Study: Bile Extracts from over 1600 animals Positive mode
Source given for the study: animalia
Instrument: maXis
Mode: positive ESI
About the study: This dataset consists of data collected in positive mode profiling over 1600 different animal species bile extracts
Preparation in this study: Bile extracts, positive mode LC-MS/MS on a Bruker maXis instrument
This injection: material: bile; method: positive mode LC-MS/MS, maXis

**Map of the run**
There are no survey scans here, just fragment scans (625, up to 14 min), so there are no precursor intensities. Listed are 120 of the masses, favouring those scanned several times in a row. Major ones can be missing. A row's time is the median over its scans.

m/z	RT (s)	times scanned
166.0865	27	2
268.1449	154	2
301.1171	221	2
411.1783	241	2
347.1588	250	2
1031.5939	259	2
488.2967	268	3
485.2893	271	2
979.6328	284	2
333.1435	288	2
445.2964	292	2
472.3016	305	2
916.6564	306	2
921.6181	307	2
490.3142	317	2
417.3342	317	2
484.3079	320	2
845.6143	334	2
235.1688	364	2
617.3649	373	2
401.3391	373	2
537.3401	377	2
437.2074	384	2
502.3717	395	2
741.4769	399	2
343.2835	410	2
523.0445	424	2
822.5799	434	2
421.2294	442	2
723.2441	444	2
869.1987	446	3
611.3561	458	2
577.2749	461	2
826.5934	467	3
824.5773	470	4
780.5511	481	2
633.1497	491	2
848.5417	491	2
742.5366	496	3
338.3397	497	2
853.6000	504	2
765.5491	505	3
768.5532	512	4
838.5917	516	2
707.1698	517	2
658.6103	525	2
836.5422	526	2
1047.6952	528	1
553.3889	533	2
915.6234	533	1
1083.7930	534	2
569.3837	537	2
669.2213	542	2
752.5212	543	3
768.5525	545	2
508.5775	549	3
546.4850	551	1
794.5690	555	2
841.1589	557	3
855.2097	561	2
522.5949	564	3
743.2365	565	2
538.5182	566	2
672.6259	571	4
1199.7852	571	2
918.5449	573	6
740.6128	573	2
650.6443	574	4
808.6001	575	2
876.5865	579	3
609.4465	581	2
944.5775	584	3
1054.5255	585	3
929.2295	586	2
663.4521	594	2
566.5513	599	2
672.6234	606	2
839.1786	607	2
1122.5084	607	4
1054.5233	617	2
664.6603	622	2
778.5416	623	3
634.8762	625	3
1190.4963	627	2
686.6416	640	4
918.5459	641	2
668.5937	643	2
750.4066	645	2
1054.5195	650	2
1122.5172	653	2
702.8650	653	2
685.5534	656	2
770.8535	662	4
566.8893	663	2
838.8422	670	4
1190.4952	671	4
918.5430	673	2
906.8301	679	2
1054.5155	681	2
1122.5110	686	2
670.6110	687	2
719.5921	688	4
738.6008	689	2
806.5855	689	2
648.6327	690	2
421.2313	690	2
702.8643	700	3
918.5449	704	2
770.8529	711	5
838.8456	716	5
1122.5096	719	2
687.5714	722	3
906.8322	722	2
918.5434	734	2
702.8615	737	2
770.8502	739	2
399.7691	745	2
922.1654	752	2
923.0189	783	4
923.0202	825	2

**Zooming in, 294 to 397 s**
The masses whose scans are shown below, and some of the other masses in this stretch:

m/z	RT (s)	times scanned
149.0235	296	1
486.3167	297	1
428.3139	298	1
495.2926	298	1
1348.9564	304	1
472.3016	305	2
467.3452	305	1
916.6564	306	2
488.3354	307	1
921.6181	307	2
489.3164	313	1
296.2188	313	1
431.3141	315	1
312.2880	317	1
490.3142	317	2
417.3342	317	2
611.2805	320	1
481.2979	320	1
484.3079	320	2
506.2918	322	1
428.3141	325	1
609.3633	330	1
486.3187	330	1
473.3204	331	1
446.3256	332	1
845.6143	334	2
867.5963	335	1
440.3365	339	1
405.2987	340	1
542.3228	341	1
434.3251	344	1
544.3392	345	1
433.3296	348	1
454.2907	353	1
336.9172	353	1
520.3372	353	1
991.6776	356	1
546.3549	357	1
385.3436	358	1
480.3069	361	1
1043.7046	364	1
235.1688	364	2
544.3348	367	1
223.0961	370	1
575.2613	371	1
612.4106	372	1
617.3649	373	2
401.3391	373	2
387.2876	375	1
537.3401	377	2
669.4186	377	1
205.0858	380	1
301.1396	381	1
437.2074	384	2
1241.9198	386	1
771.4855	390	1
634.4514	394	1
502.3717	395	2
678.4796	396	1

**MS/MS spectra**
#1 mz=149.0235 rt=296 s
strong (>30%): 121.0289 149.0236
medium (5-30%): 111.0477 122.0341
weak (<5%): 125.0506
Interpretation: Ion formula C8H5O3+; adduct and structure open. Estimated probability 1.00.
Assigned peaks:
  149.0236 = C8H5O3+ (precursor)
  121.0289 = C7H5O2+

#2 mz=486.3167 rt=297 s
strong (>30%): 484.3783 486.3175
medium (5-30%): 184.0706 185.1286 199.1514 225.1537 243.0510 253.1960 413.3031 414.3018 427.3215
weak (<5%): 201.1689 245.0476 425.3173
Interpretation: Ion formula probably C27H45NNaO5+. Another ion of the same compound would help confirm this.

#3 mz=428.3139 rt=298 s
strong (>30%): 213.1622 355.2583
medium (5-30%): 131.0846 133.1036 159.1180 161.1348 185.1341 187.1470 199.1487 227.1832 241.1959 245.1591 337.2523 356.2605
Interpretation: Ion formula probably C27H42NO3+.

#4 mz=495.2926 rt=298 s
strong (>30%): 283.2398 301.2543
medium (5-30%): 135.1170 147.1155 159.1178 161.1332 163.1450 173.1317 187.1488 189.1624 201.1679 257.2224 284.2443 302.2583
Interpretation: Ion C27H43O8+, likely [M+H]+ of C27H42O8; structure open. Estimated probability 0.72. Class: Steroids and steroid derivatives.
Assigned peaks:
  301.2543 = C21H33O+
  283.2398 = C21H31+
  189.1624 = C14H21+
  187.1488 = C14H19+
  173.1317 = C13H17+
  161.1332 = C12H17+
  159.1178 = C12H15+
  147.1155 = C11H15+
  135.1170 = C10H15+
Ranked candidates for C27H42O8 [M+H]+:
  CC(=O)C1CCC2C3CCC4CC(OC5OC(C(=O)O)C(O)C(O)C5O)CCC4(C)C3CCC12C (in silico) 0.19
  something else 0.81

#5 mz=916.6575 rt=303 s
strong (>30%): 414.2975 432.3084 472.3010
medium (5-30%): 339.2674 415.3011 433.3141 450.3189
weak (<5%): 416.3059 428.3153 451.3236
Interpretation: Ion formula C52H90N3O10+; adduct and structure open. Another ion of the same compound would help confirm this. Estimated probability 0.98.
Assigned peaks:
  428.3153 = C27H42NO3+
  339.2674 = C24H35O+

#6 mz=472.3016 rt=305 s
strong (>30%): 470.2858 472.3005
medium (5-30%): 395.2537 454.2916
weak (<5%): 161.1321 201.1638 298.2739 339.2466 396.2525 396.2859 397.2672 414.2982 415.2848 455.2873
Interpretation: Ion formula C26H43NNaO5+; adduct and structure open.

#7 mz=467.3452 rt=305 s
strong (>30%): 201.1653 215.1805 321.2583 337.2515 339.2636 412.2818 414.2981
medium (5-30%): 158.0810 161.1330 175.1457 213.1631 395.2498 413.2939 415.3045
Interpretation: Ion C26H47N2O5+, likely [M+NH4]+ of C26H43NO5; structure open. Estimated probability 0.95. Class: Steroids and steroid derivatives.
Assigned peaks:
  414.2981 = C26H40NO3+
  395.2498 = C21H35N2O5+
  339.2636 = C19H35N2O3+
  337.2515 = C24H33O+
  321.2583 = C24H33+
  215.1805 = C16H23+
  213.1631 = C16H21+
  201.1653 = C15H21+
  161.1330 = C12H17+
  158.0810 = C7H12NO3+
Ranked candidates for C26H43NO5 [M+NH4]+:
  glycodeoxycholic acid, CC(CCC(=O)NCC(=O)O)C1CCC2C3CCC4CC(O)CCC4(C)C3CC(O)C12C 0.19
  Glycoursodeoxycholic acid, CC(CCC(=O)NCC(=O)O)C1CCC2C3C(O)CC4CC(O)CCC4(C)C3CCC12C 0.07
  Glycohyodeoxycholic acid, CC(CCC(=O)NCC(=O)O)C1CCC2C3CC(O)C4CC(O)CCC4(C)C3CCC12C 0.04
  something else 0.70

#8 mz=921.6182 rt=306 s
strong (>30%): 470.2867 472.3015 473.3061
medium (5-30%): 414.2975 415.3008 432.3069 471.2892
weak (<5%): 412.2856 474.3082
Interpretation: Elutes with scan 7, and the two masses fit one molecule, C26H43NO5, as [M+NH4]+ there and [2M+Na]+ here. That would make the ion C52H86N2NaO10+.

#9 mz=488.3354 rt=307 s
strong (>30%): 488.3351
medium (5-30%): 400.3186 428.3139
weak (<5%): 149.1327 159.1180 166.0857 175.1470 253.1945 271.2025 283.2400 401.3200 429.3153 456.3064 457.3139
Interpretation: Mass differences fit C2H4O2 to 428.3139. By mass alone: 149.1327 C11H17+.

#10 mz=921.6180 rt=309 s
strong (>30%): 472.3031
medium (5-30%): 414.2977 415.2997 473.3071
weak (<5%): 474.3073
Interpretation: Appears at about the same time as scan 7, and the two masses fit one molecule, C26H43NO5, as [M+NH4]+ there and [2M+Na]+ here. The ion is then C52H86N2NaO10+.

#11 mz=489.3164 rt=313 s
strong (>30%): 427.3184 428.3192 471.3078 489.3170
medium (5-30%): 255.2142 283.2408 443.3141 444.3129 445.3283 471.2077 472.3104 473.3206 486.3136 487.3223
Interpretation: Ion C27H46NaO6+, likely [M+Na]+ of C27H46O6; structure open. Estimated probability 0.92. Class: Steroids and steroid derivatives.
Assigned peaks:
  489.3170 = C27H46NaO6+ (precursor)
  471.3078 = C27H44NaO5+
  445.3283 = C26H46NaO4+
  443.3141 = C26H44NaO4+
  427.3184 = C26H44NaO3+
Ranked candidates for C27H46O6 [M+Na]+:
  CC(CCC(O)C(C)C(=O)O)C1CCC2C3C(O)CC4CC(O)CCC4(C)C3CC(O)C12C 0.07
  CC(CCCC(C)(O)C(=O)O)C1CCC2C3C(O)CC4CC(O)CCC4(C)C3CC(O)C12C 0.05
  something else 0.88

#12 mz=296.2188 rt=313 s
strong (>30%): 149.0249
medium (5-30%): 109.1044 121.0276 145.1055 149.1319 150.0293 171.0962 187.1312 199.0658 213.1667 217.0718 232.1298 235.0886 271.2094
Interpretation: Ion formula probably C17H30NO3+. A better scan would help confirm this.

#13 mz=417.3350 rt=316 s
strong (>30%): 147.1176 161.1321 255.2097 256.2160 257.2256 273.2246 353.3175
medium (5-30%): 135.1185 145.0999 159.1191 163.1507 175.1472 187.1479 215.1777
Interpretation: Ion formula C27H45O3+; adduct and structure open. Estimated probability 1.00. Class: Steroids and steroid derivatives.
Assigned peaks:
  353.3175 = C26H41+
  257.2256 = C19H29+
  255.2097 = C19H27+
  215.1777 = C16H23+
  187.1479 = C14H19+
  175.1472 = C13H19+
  161.1321 = C12H17+
  147.1176 = C11H15+
  145.0999 = C11H13+
Ranked candidates for C27H44O3 [M+H]+:
  CC(C=O)CCC1OC2CC3C4CCC5CC(O)CCC5(C)C4CCC3(C)C2C1C 0.06
  CC(C)CC=CC(C(=O)O)C1CCC2C3CCC4CC(O)CCC4(C)C3CCC12C (in silico) 0.04
  something else 0.90

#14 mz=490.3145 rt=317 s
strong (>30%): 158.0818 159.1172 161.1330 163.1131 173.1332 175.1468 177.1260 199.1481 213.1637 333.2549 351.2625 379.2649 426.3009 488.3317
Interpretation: Ion formula C28H44NO6+; adduct and structure open. Estimated probability 0.99.
Assigned peaks:
  426.3009 = C27H40NO3+
  379.2649 = C26H35O2+
  333.2549 = C25H33+
  213.1637 = C16H21+
  199.1481 = C15H19+
  177.1260 = C12H17O+
  175.1468 = C13H19+
  173.1332 = C13H17+
  161.1330 = C12H17+
  159.1172 = C12H15+
  158.0818 = C7H12NO3+

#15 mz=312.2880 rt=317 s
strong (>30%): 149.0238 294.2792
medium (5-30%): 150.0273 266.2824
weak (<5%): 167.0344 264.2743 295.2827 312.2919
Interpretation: Ion formula C19H38NO2+; adduct and structure open. A better scan would help confirm this. Much of the strong signal is not assigned to this ion.

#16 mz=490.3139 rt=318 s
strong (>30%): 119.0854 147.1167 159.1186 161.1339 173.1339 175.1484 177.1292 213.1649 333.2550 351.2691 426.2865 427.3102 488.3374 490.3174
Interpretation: Ion formula probably C28H44NO6+. Estimated probability 0.54.
Assigned peaks:
  490.3174 = C28H44NO6+ (precursor)
  426.2865 = C23H40NO6+
  351.2691 = C25H35O+
  333.2550 = C25H33+
  213.1649 = C16H21+
  175.1484 = C13H19+
  147.1167 = C11H15+
  119.0854 = C9H11+

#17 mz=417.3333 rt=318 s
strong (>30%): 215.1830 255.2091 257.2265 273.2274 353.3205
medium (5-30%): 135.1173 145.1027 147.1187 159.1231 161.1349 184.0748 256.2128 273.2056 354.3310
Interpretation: Ion formula C27H45O3+; adduct and structure open. A better scan would help confirm this. Much of the strong signal is not assigned to this ion.

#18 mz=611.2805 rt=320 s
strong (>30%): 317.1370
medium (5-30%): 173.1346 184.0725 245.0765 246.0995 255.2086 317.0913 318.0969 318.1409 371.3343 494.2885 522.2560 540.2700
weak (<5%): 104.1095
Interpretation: Ion formula probably C32H44NaO10+. Estimated probability 0.52.
Assigned peaks:
  245.0765 = C12H14NaO4+

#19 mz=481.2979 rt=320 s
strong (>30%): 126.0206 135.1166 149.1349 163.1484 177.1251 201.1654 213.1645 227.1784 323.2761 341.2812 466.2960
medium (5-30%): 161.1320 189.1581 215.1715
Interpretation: Ion formula C27H45O5S+; adduct and structure open. Estimated probability 0.95. Class: Steroids and steroid derivatives. A better scan would help confirm this.
Assigned peaks:
  341.2812 = C24H37O+
  323.2761 = C21H39S+
  227.1784 = C17H23+
  213.1645 = C16H21+
  163.1484 = C12H19+
  161.1320 = C12H17+
  135.1166 = C10H15+

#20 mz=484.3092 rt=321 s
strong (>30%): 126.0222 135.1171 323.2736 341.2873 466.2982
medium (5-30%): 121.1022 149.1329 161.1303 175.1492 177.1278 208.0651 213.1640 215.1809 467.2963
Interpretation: Putatively Taurolithocholic acid (C26H45NO5S, [M+H]+): CC(CCC(=O)NCCS(=O)(=O)O)C1CCC2C3CCC4CC(O)CCC4(C)C3CCC12C The isomer CC(CCC(=O)NCCS(=O)(=O)O)C1CCC2C3CCC4CCCCC4(C)C3CC(O)C12C fits about as well. Belongs to Steroids and steroid derivatives.
Assigned peaks:
  466.2982 = C26H44NO4S+
  341.2873 = C21H41OS+
  213.1640 = C16H21+
  208.0651 = C7H14NO4S+
  177.1278 = C12H17O+
  175.1492 = C13H19+
  149.1329 = C11H17+
  135.1171 = C10H15+
  126.0222 = C2H8NO3S+
  121.1022 = C9H13+

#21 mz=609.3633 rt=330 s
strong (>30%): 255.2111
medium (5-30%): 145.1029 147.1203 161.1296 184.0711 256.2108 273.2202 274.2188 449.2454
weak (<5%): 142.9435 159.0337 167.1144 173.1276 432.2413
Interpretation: Ion formula probably C33H53O10+. A better scan would help confirm this. Estimated probability 0.78.
Assigned peaks:
  273.2202 = C19H29O+
  255.2111 = C19H27+

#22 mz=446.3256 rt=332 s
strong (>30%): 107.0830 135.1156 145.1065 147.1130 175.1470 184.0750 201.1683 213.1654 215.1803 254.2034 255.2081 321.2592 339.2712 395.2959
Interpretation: No confident match or formula.

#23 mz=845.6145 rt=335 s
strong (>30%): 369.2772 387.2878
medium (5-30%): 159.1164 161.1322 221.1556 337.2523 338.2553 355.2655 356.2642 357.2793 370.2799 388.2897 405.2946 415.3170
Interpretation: Ion formula C50H85O10+; adduct and structure open. Estimated probability 0.99. Class: Steroids and steroid derivatives.
Assigned peaks:
  415.3170 = C27H43O3+
  387.2878 = C25H39O3+
  369.2772 = C25H37O2+
  357.2793 = C24H37O2+
  355.2655 = C24H35O2+
  337.2523 = C24H33O+
  161.1322 = C12H17+
  159.1164 = C12H15+

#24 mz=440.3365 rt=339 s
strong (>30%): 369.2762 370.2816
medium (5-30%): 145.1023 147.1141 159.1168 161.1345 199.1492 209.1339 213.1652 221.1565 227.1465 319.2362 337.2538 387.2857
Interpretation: Likely Cholic Acid, Methyl Ester, COC(=O)CCC(C)C1CCC2C3C(O)CC4CC(O)CCC4(C)C3CC(O)C12C or a close isomer (C25H42O5, [M+NH4]+). Estimated probability 0.90. Class: Steroids and steroid derivatives.
Assigned peaks:
  387.2857 = C25H39O3+
  369.2762 = C25H37O2+
  337.2538 = C24H33O+
  213.1652 = C16H21+
  209.1339 = C16H17+
  199.1492 = C15H19+
  159.1168 = C12H15+
  145.1023 = C11H13+
Ranked candidates for C25H42O5 [M+NH4]+:
  Cholic Acid, Methyl Ester, COC(=O)CCC(C)C1CCC2C3C(O)CC4CC(O)CCC4(C)C3CC(O)C12C 0.27
  CC(CC(C)C1CCC2C3C(O)CC4CC(O)CCC4(C)C3CC(O)C12C)C(=O)O 0.06
  COC(=O)CCC(C)C1CC(O)C2C3C(O)CC4CC(O)CCC4(C)C3CCC12C 0.03
  something else 0.64

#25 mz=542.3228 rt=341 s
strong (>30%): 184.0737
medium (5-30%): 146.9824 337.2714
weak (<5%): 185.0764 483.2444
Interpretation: Ion formula probably C26H50NNaO7P+. Estimated probability 0.87. Class: Glycerophospholipids.
Assigned peaks:
  146.9824 = C2H5NaO4P+

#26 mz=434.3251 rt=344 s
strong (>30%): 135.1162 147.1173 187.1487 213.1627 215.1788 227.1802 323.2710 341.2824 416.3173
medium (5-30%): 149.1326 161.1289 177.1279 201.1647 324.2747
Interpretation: C26H43NO4, [M+H]+: Glycolithocholic acid or an isomer (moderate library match). CC(CCC(=O)NCC(=O)O)C1CCC2C3CCC4CC(O)CCC4(C)C3CCC12C. (Steroids and steroid derivatives).
Assigned peaks:
  416.3173 = C26H42NO3+
  341.2824 = C24H37O+
  323.2710 = C24H35+
  227.1802 = C17H23+
  215.1788 = C16H23+
  213.1627 = C16H21+
  201.1647 = C15H21+
  187.1487 = C14H19+
  149.1326 = C11H17+
  147.1173 = C11H15+
  135.1162 = C10H15+

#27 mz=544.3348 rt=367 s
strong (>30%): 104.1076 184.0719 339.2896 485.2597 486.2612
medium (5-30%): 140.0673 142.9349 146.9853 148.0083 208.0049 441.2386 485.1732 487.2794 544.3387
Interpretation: Ion C26H52NNaO7P+, likely [M+Na]+ of C26H52NO7P; structure open. Estimated probability 0.95. Class: Glycerophospholipids.
Assigned peaks:
  544.3387 = C26H52NNaO7P+ (precursor)
  487.2794 = C23H45NaO7P+
  485.2597 = C23H43NaO7P+
  441.2386 = C21H39NaO6P+
  146.9853 = C4H4O4P+
  140.0673 = C5H11NNaO2+
  104.1076 = C5H14NO+

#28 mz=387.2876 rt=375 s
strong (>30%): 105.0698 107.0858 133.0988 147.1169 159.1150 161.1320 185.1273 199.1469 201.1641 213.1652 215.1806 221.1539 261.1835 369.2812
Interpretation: Ion formula C25H39O3+; adduct and structure open. Estimated probability 0.99. Class: Steroids and steroid derivatives.
Assigned peaks:
  369.2812 = C25H37O2+
  261.1835 = C17H25O2+
  221.1539 = C14H21O2+
  215.1806 = C16H23+
  213.1652 = C16H21+
  201.1641 = C15H21+
  199.1469 = C15H19+
  161.1320 = C12H17+
  147.1169 = C11H15+
  107.0858 = C8H11+
  105.0698 = C8H9+

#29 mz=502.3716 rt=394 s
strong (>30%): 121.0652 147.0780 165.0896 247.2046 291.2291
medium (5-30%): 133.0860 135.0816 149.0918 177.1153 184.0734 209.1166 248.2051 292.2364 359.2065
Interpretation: Tentatively CCCCCCCCCc1ccc(OCCOCCOCCOCCOCCOCCO)cc1 or a related isomer (C27H48O7, [M+NH4]+). Estimated probability 0.51. Class: Benzene and substituted derivatives.
Assigned peaks:
  359.2065 = C18H31O7+
  247.2046 = C17H27O+
  209.1166 = C12H17O3+
  165.0896 = C10H13O2+
  135.0816 = C9H11O+
  121.0652 = C8H9O+
Ranked candidates for C27H48O7 [M+NH4]+:
  CCCCCCCCCc1ccc(OCCOCCOCCOCCOCCOCCO)cc1 0.37
  CCCCCCC(C)(C)c1ccc(OCCOCCOCCOCCOCCOCCO)cc1 0.29
  CCC(C)CCC(CC)c1ccc(OCCOCCOCCOCCOCCOCCO)cc1 0.04
  something else 0.30

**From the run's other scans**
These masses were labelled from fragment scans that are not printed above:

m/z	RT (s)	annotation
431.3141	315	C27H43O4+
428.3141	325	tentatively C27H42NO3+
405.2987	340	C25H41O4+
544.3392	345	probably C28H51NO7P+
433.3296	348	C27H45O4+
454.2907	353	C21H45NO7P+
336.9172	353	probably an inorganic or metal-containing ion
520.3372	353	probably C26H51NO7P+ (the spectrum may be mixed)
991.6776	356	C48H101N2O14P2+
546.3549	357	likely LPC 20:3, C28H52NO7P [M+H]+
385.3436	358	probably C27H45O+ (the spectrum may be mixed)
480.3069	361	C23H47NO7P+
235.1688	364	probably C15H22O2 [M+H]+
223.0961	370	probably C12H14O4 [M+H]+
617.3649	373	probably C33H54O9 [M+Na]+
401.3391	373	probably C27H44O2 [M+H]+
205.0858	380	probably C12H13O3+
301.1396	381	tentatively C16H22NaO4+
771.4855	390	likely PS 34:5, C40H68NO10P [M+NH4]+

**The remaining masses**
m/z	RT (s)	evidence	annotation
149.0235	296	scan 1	C8H5O3+
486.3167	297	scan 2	tentatively C27H45NNaO5+
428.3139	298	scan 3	tentatively C27H42NO3+
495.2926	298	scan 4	probably C27H42O8 [M+H]+
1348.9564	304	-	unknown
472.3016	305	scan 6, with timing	probably [M+Na]+ of the molecule that gives 467.3452 (C26H43NO5)
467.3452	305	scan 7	probably C26H43NO5 [M+NH4]+
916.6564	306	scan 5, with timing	probably [2M+NH4]+ of the molecule that gives 467.3452 (C26H43NO5)
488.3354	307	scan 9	unknown
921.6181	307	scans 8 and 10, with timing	probably [2M+Na]+ of the molecule that gives 467.3452 (C26H43NO5)
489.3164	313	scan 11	probably C27H46O6 [M+Na]+
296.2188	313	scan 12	tentatively C17H30NO3+
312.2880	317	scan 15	probably C19H38NO2+ (the spectrum may be mixed)
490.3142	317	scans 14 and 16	C28H44NO6+
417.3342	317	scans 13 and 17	C27H45O3+
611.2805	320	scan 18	tentatively C32H44NaO10+
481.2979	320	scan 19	probably C27H45O5S+
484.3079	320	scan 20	putatively Taurolithocholic acid or an isomer, C26H45NO5S [M+H]+
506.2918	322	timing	probably [M+Na]+ of the molecule that gives 484.3079 (putatively Taurolithocholic acid or an isomer)
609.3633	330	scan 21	tentatively C33H53O10+
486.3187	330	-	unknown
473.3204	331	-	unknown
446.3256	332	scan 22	unknown
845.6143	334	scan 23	C50H85O10+
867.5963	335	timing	probably [2M+Na]+ of the molecule that gives 440.3365 (likely Cholic Acid, Methyl Ester or an isomer)
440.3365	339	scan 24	likely Cholic Acid, Methyl Ester or an isomer, C25H42O5 [M+NH4]+
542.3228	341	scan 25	tentatively C26H50NNaO7P+
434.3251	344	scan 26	tentatively Glycolithocholic acid or an isomer, C26H43NO4 [M+H]+
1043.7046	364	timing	probably [2M+H]+ of the molecule that gives 544.3348 (C26H52NO7P)
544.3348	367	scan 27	probably C26H52NO7P [M+Na]+
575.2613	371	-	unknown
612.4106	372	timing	probably [M+NH4]+ of the molecule that gives 617.3649 (C33H54O9)
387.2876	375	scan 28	C25H39O3+
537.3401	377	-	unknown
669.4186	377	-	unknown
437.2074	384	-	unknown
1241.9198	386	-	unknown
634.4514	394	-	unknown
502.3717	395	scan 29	tentatively CCCCCCCCCc1ccc(OCCOCCOCCOCCOCCOCCO)cc1 or an isomer, C27H48O7 [M+NH4]+, usually a lab contaminant
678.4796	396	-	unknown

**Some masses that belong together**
- At 305 s, 4 masses probably come from one molecule, C26H43NO5: 467.3452 [M+NH4]+, 472.3016 [M+Na]+, 921.6181 [2M+Na]+ and 916.6564 [2M+NH4]+.
- At 320 s, 2 masses probably come from one molecule, putatively Taurolithocholic acid or an isomer (C26H45NO5S): 484.3079 [M+H]+ and 506.2918 [M+Na]+.
- At 339 s, 2 masses probably come from one molecule, likely Cholic Acid, Methyl Ester or an isomer (C25H42O5): 440.3365 [M+NH4]+ and 867.5963 [2M+Na]+.
- At 367 s, 2 masses probably come from one molecule, C26H52NO7P: 544.3348 [M+Na]+ and 1043.7046 [2M+H]+.
- At 373 s, 2 masses probably come from one molecule, C33H54O9: 617.3649 [M+Na]+ and 612.4106 [M+NH4]+.